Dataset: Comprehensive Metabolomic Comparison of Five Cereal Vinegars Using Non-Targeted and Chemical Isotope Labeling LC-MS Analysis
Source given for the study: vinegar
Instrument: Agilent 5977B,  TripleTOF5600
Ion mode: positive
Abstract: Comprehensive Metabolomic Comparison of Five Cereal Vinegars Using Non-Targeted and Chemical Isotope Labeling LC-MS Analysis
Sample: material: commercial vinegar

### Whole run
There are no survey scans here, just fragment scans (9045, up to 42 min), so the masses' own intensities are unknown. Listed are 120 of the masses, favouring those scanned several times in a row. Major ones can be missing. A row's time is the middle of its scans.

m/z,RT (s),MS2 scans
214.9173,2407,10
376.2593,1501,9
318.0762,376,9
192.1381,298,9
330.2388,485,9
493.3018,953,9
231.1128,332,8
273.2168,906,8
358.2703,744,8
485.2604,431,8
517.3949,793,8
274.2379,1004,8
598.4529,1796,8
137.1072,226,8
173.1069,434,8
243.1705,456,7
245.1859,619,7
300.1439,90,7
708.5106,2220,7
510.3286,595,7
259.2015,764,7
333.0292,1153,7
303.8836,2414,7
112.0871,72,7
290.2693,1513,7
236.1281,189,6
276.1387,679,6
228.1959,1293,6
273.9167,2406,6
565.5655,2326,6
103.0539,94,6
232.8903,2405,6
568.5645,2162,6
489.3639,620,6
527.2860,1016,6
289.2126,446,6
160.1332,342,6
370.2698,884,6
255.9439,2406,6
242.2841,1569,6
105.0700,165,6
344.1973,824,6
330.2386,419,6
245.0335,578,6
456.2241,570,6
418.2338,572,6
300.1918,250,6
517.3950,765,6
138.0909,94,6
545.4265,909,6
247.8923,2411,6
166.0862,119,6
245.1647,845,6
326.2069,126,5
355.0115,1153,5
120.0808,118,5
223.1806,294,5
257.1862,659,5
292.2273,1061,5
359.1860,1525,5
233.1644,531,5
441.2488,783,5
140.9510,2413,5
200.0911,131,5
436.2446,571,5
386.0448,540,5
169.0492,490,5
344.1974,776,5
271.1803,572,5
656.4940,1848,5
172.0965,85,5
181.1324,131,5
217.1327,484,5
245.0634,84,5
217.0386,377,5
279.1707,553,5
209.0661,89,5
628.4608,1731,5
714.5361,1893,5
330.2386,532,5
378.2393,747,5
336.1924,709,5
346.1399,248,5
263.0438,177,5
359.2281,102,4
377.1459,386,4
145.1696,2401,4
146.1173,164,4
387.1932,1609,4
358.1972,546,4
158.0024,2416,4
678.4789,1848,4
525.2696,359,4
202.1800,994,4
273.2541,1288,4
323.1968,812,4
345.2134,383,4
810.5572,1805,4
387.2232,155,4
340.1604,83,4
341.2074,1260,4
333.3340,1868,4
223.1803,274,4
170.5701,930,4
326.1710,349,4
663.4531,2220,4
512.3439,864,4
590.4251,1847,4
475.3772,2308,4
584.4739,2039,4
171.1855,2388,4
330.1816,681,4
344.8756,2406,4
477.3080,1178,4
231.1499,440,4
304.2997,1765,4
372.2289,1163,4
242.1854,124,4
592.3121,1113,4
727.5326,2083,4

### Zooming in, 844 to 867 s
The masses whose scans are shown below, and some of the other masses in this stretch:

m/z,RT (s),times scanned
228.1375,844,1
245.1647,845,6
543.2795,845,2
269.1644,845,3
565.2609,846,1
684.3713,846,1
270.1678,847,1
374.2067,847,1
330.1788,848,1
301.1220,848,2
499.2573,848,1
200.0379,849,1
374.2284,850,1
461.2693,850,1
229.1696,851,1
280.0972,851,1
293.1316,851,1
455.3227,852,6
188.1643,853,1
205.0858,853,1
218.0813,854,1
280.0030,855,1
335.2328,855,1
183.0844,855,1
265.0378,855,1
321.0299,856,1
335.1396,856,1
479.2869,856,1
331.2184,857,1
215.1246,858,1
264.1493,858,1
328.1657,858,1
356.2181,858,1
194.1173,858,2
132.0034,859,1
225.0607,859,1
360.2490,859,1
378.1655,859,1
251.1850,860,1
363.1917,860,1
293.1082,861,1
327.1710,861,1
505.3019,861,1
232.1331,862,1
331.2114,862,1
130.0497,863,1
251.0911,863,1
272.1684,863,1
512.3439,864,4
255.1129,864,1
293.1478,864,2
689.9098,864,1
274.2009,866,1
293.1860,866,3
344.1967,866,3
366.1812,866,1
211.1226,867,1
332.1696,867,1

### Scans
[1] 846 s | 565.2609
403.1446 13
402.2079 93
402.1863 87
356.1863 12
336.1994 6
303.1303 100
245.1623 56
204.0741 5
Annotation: Ion C28H38N4NaO7+, likely [M+Na]+ of C28H38N4O7; structure open. Another ion of the same compound would help confirm this. (p = 0.93).
Peak formulas, by exact mass:
402.2079: C26H28NO3+
204.0741: C8H11N3NaO2+

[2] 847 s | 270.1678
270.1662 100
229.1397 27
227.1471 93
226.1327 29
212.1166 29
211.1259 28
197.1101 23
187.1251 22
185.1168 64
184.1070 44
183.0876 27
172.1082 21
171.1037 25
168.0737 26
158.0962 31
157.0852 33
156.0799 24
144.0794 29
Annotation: Composition C17H21N2O+; not identified further. What was isolated is the M+1 isotope of that ion.

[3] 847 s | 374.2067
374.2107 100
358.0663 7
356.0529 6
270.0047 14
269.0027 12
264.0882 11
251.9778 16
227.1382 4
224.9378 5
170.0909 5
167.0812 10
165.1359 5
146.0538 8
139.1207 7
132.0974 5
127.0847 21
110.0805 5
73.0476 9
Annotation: No confident match or formula.

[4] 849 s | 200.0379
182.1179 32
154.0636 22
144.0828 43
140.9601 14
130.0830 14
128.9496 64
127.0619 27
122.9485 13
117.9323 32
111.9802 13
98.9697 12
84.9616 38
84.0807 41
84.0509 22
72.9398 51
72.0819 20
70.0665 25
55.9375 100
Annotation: Unassigned.

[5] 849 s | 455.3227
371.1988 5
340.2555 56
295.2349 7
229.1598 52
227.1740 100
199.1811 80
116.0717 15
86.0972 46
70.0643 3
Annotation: Ion C23H43N4O5+, likely [M+H]+ of C23H42N4O5; structure open. (p = 0.99). Class: Polypeptides.
Peak formulas, by exact mass:
295.2349: C12H31N4O4+
229.1598: C16H21O+
199.1811: C11H23N2O+
116.0717: C5H10NO2+
86.0972: C5H12N+

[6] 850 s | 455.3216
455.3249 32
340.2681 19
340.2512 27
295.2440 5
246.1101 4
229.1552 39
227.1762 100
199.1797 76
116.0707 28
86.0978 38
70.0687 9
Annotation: Ion C23H43N4O5+, likely [M+H]+ of C23H42N4O5; structure open. (p = 0.97). Class: Polypeptides.
Peak formulas, by exact mass:
455.3249: C23H43N4O5+ precursor
229.1552: C11H21N2O3+
227.1762: C12H23N2O2+
199.1797: C11H23N2O+
116.0707: C5H10NO2+

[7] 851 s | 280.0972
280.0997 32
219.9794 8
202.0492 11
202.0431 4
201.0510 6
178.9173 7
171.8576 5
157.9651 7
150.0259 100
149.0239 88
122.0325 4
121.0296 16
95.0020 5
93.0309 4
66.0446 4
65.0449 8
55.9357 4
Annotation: Tentative composition C17H14NO3+. (p = 0.53).
Peak formulas, by exact mass:
280.0997: C17H14NO3+ precursor
202.0492: C11H8NO3+
149.0239: C8H5O3+
121.0296: C7H5O2+

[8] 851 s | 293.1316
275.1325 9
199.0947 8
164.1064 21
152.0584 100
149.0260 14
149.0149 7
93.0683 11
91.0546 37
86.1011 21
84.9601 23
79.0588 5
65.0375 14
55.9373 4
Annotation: Fragments with one fitting formula: 91.0546 C7H7+. Candidate ion formulas, none certain: C15H21N2O2S+, score 0.13.

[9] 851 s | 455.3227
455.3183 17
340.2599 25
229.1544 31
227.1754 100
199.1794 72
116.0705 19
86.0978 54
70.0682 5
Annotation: Ion C23H43N4O5+, likely [M+H]+ of C23H42N4O5; structure open. (p = 1.00). Class: Polypeptides.
Peak formulas, by exact mass:
455.3183: C23H43N4O5+ precursor
340.2599: C18H34N3O3+
229.1544: C11H21N2O3+
227.1754: C12H23N2O2+
199.1794: C11H23N2O+
116.0705: C5H10NO2+

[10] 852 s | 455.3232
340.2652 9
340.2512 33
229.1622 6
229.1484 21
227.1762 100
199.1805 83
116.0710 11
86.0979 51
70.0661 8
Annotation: Ion C23H43N4O5+, likely [M+H]+ of C23H42N4O5; structure open. (p = 0.96).
Peak formulas, by exact mass:
227.1762: C12H23N2O2+
199.1805: C11H23N2O+
116.0710: C5H10NO2+
70.0661: C4H8N+

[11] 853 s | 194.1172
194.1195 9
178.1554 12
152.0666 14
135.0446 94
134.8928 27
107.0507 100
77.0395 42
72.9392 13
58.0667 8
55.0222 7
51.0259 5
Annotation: Tentative composition C11H16NO2+. This spectrum alone may not be enough to confirm it. Much of the strong signal is not assigned to this ion.

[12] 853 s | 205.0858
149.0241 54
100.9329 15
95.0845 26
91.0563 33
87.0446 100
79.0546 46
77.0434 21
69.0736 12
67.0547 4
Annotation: Composition C12H13O3+; not identified further. (p = 1.00).
Structure candidates for C12H14O4 [M+H-H2O]+, most likely first:
Monobutyl phthalate, CCCCOC(=O)c1ccccc1C(=O)O: 0.07
Diethyl phthalate, CCOC(=O)c1ccccc1C(=O)OCC: 0.04
something else: 0.89
Peak formulas, by exact mass:
149.0241: C8H5O3+
87.0446: C4H7O2+
79.0546: C6H7+
67.0547: C5H7+

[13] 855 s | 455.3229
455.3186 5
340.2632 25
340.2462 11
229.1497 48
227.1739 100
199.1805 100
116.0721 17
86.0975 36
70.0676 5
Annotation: Ion C23H43N4O5+, likely [M+H]+ of C23H42N4O5; structure open. (p = 0.99). Class: Polypeptides.
Peak formulas, by exact mass:
455.3186: C23H43N4O5+ precursor
340.2462: C17H32N4O3+•
199.1805: C11H23N2O+
86.0975: C5H12N+

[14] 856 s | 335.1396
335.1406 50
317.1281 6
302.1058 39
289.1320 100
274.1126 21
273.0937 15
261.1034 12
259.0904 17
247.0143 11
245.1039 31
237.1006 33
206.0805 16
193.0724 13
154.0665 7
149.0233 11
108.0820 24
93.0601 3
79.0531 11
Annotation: Ion C20H19N2O3+, likely [M+H]+ of C20H18N2O3; structure open. (p = 0.81).
Peak formulas, by exact mass:
335.1406: C20H19N2O3+ precursor
317.1281: C20H17N2O2+
302.1058: C19H14N2O2+•
289.1320: C19H17N2O+
261.1034: C17H13N2O+
245.1039: C14H15NO3+•
206.0805: C11H12NO3+
193.0724: C10H11NO3+•
154.0665: C11H8N+
149.0233: C8H5O3+
108.0820: C7H10N+

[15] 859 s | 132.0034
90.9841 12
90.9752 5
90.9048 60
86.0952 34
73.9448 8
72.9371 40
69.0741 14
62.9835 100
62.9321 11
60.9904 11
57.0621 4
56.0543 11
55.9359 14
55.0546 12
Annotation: Likely inorganic or metal-containing ion. (p = 0.80)

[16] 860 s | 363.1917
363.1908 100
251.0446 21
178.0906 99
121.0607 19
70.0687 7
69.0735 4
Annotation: Tentative composition C19H27N2O5+.

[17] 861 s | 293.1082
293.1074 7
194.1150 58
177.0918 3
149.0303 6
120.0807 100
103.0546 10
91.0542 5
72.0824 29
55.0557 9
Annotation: Fragments with one fitting formula: 120.0807 C8H10N+, 103.0546 C8H7+.

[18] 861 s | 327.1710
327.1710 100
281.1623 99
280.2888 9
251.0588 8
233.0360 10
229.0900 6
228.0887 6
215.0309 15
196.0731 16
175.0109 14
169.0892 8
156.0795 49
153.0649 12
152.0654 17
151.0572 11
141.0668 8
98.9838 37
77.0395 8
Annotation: Tentative composition C19H23N2O3+.

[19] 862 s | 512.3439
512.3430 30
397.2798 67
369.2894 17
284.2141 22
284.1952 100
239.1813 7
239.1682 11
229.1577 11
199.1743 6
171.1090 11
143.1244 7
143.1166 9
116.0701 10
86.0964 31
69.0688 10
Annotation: Ion C25H46N5O6+, likely [M+H]+ of C25H45N5O6; structure open. (p = 0.94). Class: Polypeptides.
Structure candidates for C25H45N5O6 [M+H]+, most likely first:
CCC(C)C(NC(=O)C(C)NC(=O)C(NC(=O)C(N)CC(C)C)C(C)C)C(=O)N1CCCC1C(=O)O (in silico): 0.07
CCC(C)C(N)C(=O)NC(C(=O)NC(C)C(=O)NC(C(=O)N1CCCC1C(=O)O)C(C)CC)C(C)C (in silico): 0.04
something else: 0.89
Peak formulas, by exact mass:
512.3430: C25H46N5O6+ precursor
397.2798: C20H37N4O4+
369.2894: C24H37N2O+
284.2141: C20H28O+•
284.1952: C9H26N5O5+
239.1813: C18H23+
239.1682: C17H21N+•
116.0701: C5H10NO2+
86.0964: C5H12N+
69.0688: C5H9+

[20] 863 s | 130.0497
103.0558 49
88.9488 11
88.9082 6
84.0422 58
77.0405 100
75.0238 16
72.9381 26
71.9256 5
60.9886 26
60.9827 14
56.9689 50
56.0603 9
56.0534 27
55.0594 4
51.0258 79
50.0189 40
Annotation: Composition C5H8NO3+; not identified further. Much of the strong signal is not assigned to this ion.

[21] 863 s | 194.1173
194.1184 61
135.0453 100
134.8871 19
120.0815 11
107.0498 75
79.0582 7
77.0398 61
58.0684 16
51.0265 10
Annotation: Composition C11H16NO2+; not identified further. (p = 1.00).
Peak formulas, by exact mass:
194.1184: C11H16NO2+ precursor
135.0453: C8H7O2+
120.0815: C8H10N+
107.0498: C7H7O+
77.0398: C6H5+

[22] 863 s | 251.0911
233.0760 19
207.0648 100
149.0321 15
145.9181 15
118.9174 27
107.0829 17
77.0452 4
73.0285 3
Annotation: Tentative composition C13H15O5+. (p = 0.75).
Structure candidates for C13H14O5 [M+H]+, most likely first:
CC(O)Cc1cc(=O)c2c(CO)cc(O)cc2o1: 0.20
2-(2'-hydroxypropyl)-5-methyl-7,8-dihydroxy-chromone, Cc1cc(O)c(O)c2oc(CC(C)O)cc(=O)c12: 0.08
something else: 0.72
Peak formulas, by exact mass:
207.0648: C11H11O4+

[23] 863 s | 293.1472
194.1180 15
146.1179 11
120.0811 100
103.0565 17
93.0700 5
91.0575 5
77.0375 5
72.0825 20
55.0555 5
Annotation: Ion C13H22N2NaO4+, likely [M+Na]+ of C13H22N2O4; structure open. (p = 0.83). Class: Carboxylic acids and derivatives. Another ion of the same compound would help confirm this.
Peak formulas, by exact mass:
194.1180: C11H16NO2+
146.1179: C7H16NO2+
120.0811: C8H10N+
93.0700: C7H9+

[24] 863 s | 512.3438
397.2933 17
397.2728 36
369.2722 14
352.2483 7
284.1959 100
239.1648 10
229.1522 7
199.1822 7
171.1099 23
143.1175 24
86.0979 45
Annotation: Ion C25H46N5O6+, likely [M+H]+ of C25H45N5O6; structure open. (p = 0.72).
Peak formulas, by exact mass:
369.2722: C15H37N4O6+
352.2483: C20H34NO4+
284.1959: C14H26N3O3+
239.1648: C14H23O3+
199.1822: C11H23N2O+
143.1175: C7H15N2O+

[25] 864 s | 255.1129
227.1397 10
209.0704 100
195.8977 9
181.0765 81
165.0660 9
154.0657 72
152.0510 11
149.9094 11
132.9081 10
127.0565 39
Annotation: Ion C15H15N2O2+, likely [M+H]+ of C15H14N2O2; structure open. (p = 0.96).
Structure candidates for C15H14N2O2 [M+H]+, most likely first:
ethyl 2-(9H-pyrido[3,4-b]indol-1-yl)acetate, CCOC(=O)Cc1nccc2c1[nH]c1ccccc12: 0.06
CCOC(=O)c1cc2c([nH]c3ccccc32)c(C)n1: 0.05
Oxopropaline G, Cc1cnc(C(=O)CCO)c2[nH]c3ccccc3c12: 0.05
something else: 0.84
Peak formulas, by exact mass:
209.0704: C13H9N2O+
181.0765: C12H9N2+
165.0660: C8H9N2O2+
154.0657: C11H8N+

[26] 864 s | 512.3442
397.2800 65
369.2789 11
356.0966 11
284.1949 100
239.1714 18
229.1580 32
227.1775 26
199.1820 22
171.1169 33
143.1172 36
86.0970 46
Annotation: Tentative composition C25H46N5O6+. This scan alone may not settle the call. (p = 0.80).
Peak formulas, by exact mass:
397.2800: C20H37N4O4+
369.2789: C23H35N3O+•
284.1949: C9H26N5O5+
239.1714: C8H23N4O4+
229.1580: C16H21O+
199.1820: C11H23N2O+
171.1169: C13H15+
86.0970: C5H12N+

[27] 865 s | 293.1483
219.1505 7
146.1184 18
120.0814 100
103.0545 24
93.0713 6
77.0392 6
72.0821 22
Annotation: Ion C13H22N2NaO4+, likely [M+Na]+ of C13H22N2O4; structure open. (p = 0.81). Class: Carboxylic acids and derivatives. Another ion of the same compound would help confirm this.
Peak formulas, by exact mass:
219.1505: C13H19N2O+
146.1184: C7H16NO2+
120.0814: C8H10N+
103.0545: C8H7+
77.0392: C6H5+

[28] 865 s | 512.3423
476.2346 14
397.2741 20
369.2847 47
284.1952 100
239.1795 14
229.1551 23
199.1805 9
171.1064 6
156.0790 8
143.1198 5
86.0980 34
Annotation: Ion C25H46N5O6+, likely [M+H]+ of C25H45N5O6; structure open. (p = 0.93). Class: Polypeptides.
Structure candidates for C25H45N5O6 [M+H]+, most likely first:
CCC(C)C(NC(=O)C(C)NC(=O)C(NC(=O)C(N)CC(C)C)C(C)C)C(=O)N1CCCC1C(=O)O (in silico): 0.07
CCC(C)C(N)C(=O)NC(C(=O)NC(C)C(=O)NC(C(=O)N1CCCC1C(=O)O)C(C)CC)C(C)C (in silico): 0.04
something else: 0.89
Peak formulas, by exact mass:
397.2741: C24H35N3O2+•
369.2847: C19H37N4O3+
284.1952: C9H26N5O5+
239.1795: C18H23+
229.1551: C11H21N2O3+
199.1805: C11H23N2O+

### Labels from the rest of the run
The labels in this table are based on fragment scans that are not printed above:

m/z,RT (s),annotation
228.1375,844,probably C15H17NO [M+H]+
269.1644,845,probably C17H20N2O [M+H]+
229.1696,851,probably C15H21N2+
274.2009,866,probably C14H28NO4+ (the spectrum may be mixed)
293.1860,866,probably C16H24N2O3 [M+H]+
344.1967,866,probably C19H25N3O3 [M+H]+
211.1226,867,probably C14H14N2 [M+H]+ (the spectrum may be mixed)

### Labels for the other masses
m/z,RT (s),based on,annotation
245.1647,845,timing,probably [M+NH4]+ of the molecule that gives 228.1375 (C15H17NO)
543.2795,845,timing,probably [M+H]+ of the molecule that gives 565.2609 (C28H38N4O7)
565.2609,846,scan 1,probably C28H38N4O7 [M+Na]+
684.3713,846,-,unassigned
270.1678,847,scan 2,perhaps an isotope peak of C17H21N2O+
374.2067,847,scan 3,unassigned
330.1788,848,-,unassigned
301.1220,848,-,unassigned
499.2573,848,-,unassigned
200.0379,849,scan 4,unassigned
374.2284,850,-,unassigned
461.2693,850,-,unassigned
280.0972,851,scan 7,tentatively C17H14NO3+
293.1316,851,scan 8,unassigned
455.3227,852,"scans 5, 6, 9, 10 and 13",probably C23H42N4O5 [M+H]+
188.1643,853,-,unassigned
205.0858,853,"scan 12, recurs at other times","C12H13O3+ (perhaps background, or a peak's tail)"
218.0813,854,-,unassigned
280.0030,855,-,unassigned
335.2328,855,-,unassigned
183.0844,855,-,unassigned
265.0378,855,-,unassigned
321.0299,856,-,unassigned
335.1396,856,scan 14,probably C20H18N2O3 [M+H]+
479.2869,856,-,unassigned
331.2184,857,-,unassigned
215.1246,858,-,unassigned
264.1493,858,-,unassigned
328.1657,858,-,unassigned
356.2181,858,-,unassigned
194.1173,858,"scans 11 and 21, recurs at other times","tentatively C11H16NO2+ (the spectrum may be mixed) (perhaps background, or a peak's tail)"
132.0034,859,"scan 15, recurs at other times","probably an inorganic or metal-containing ion (perhaps background, or a peak's tail)"
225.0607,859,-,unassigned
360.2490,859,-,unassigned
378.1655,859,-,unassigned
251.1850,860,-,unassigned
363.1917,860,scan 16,tentatively C19H27N2O5+
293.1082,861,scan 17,unassigned
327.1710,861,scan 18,tentatively C19H23N2O3+
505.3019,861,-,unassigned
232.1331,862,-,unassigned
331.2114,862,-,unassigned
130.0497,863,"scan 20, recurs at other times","probably C5H8NO3+ (the spectrum may be mixed) (perhaps background, or a peak's tail)"
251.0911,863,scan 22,tentatively C13H15O5+
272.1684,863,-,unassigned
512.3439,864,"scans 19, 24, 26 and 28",probably C25H45N5O6 [M+H]+
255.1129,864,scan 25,probably C15H14N2O2 [M+H]+
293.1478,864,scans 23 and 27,probably C13H22N2O4 [M+Na]+
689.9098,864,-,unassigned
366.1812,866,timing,probably [M+Na]+ of the molecule that gives 344.1967 (C19H25N3O3)
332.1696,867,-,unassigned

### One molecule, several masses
- At 844 s, 2 masses probably come from one molecule, C15H17NO: 228.1375 [M+H]+ and 245.1647 [M+NH4]+.
- At 846 s, 2 masses probably come from one molecule, C28H38N4O7: 565.2609 [M+Na]+ and 543.2795 [M+H]+.
- At 866 s, 2 masses probably come from one molecule, C19H25N3O3: 344.1967 [M+H]+ and 366.1812 [M+Na]+.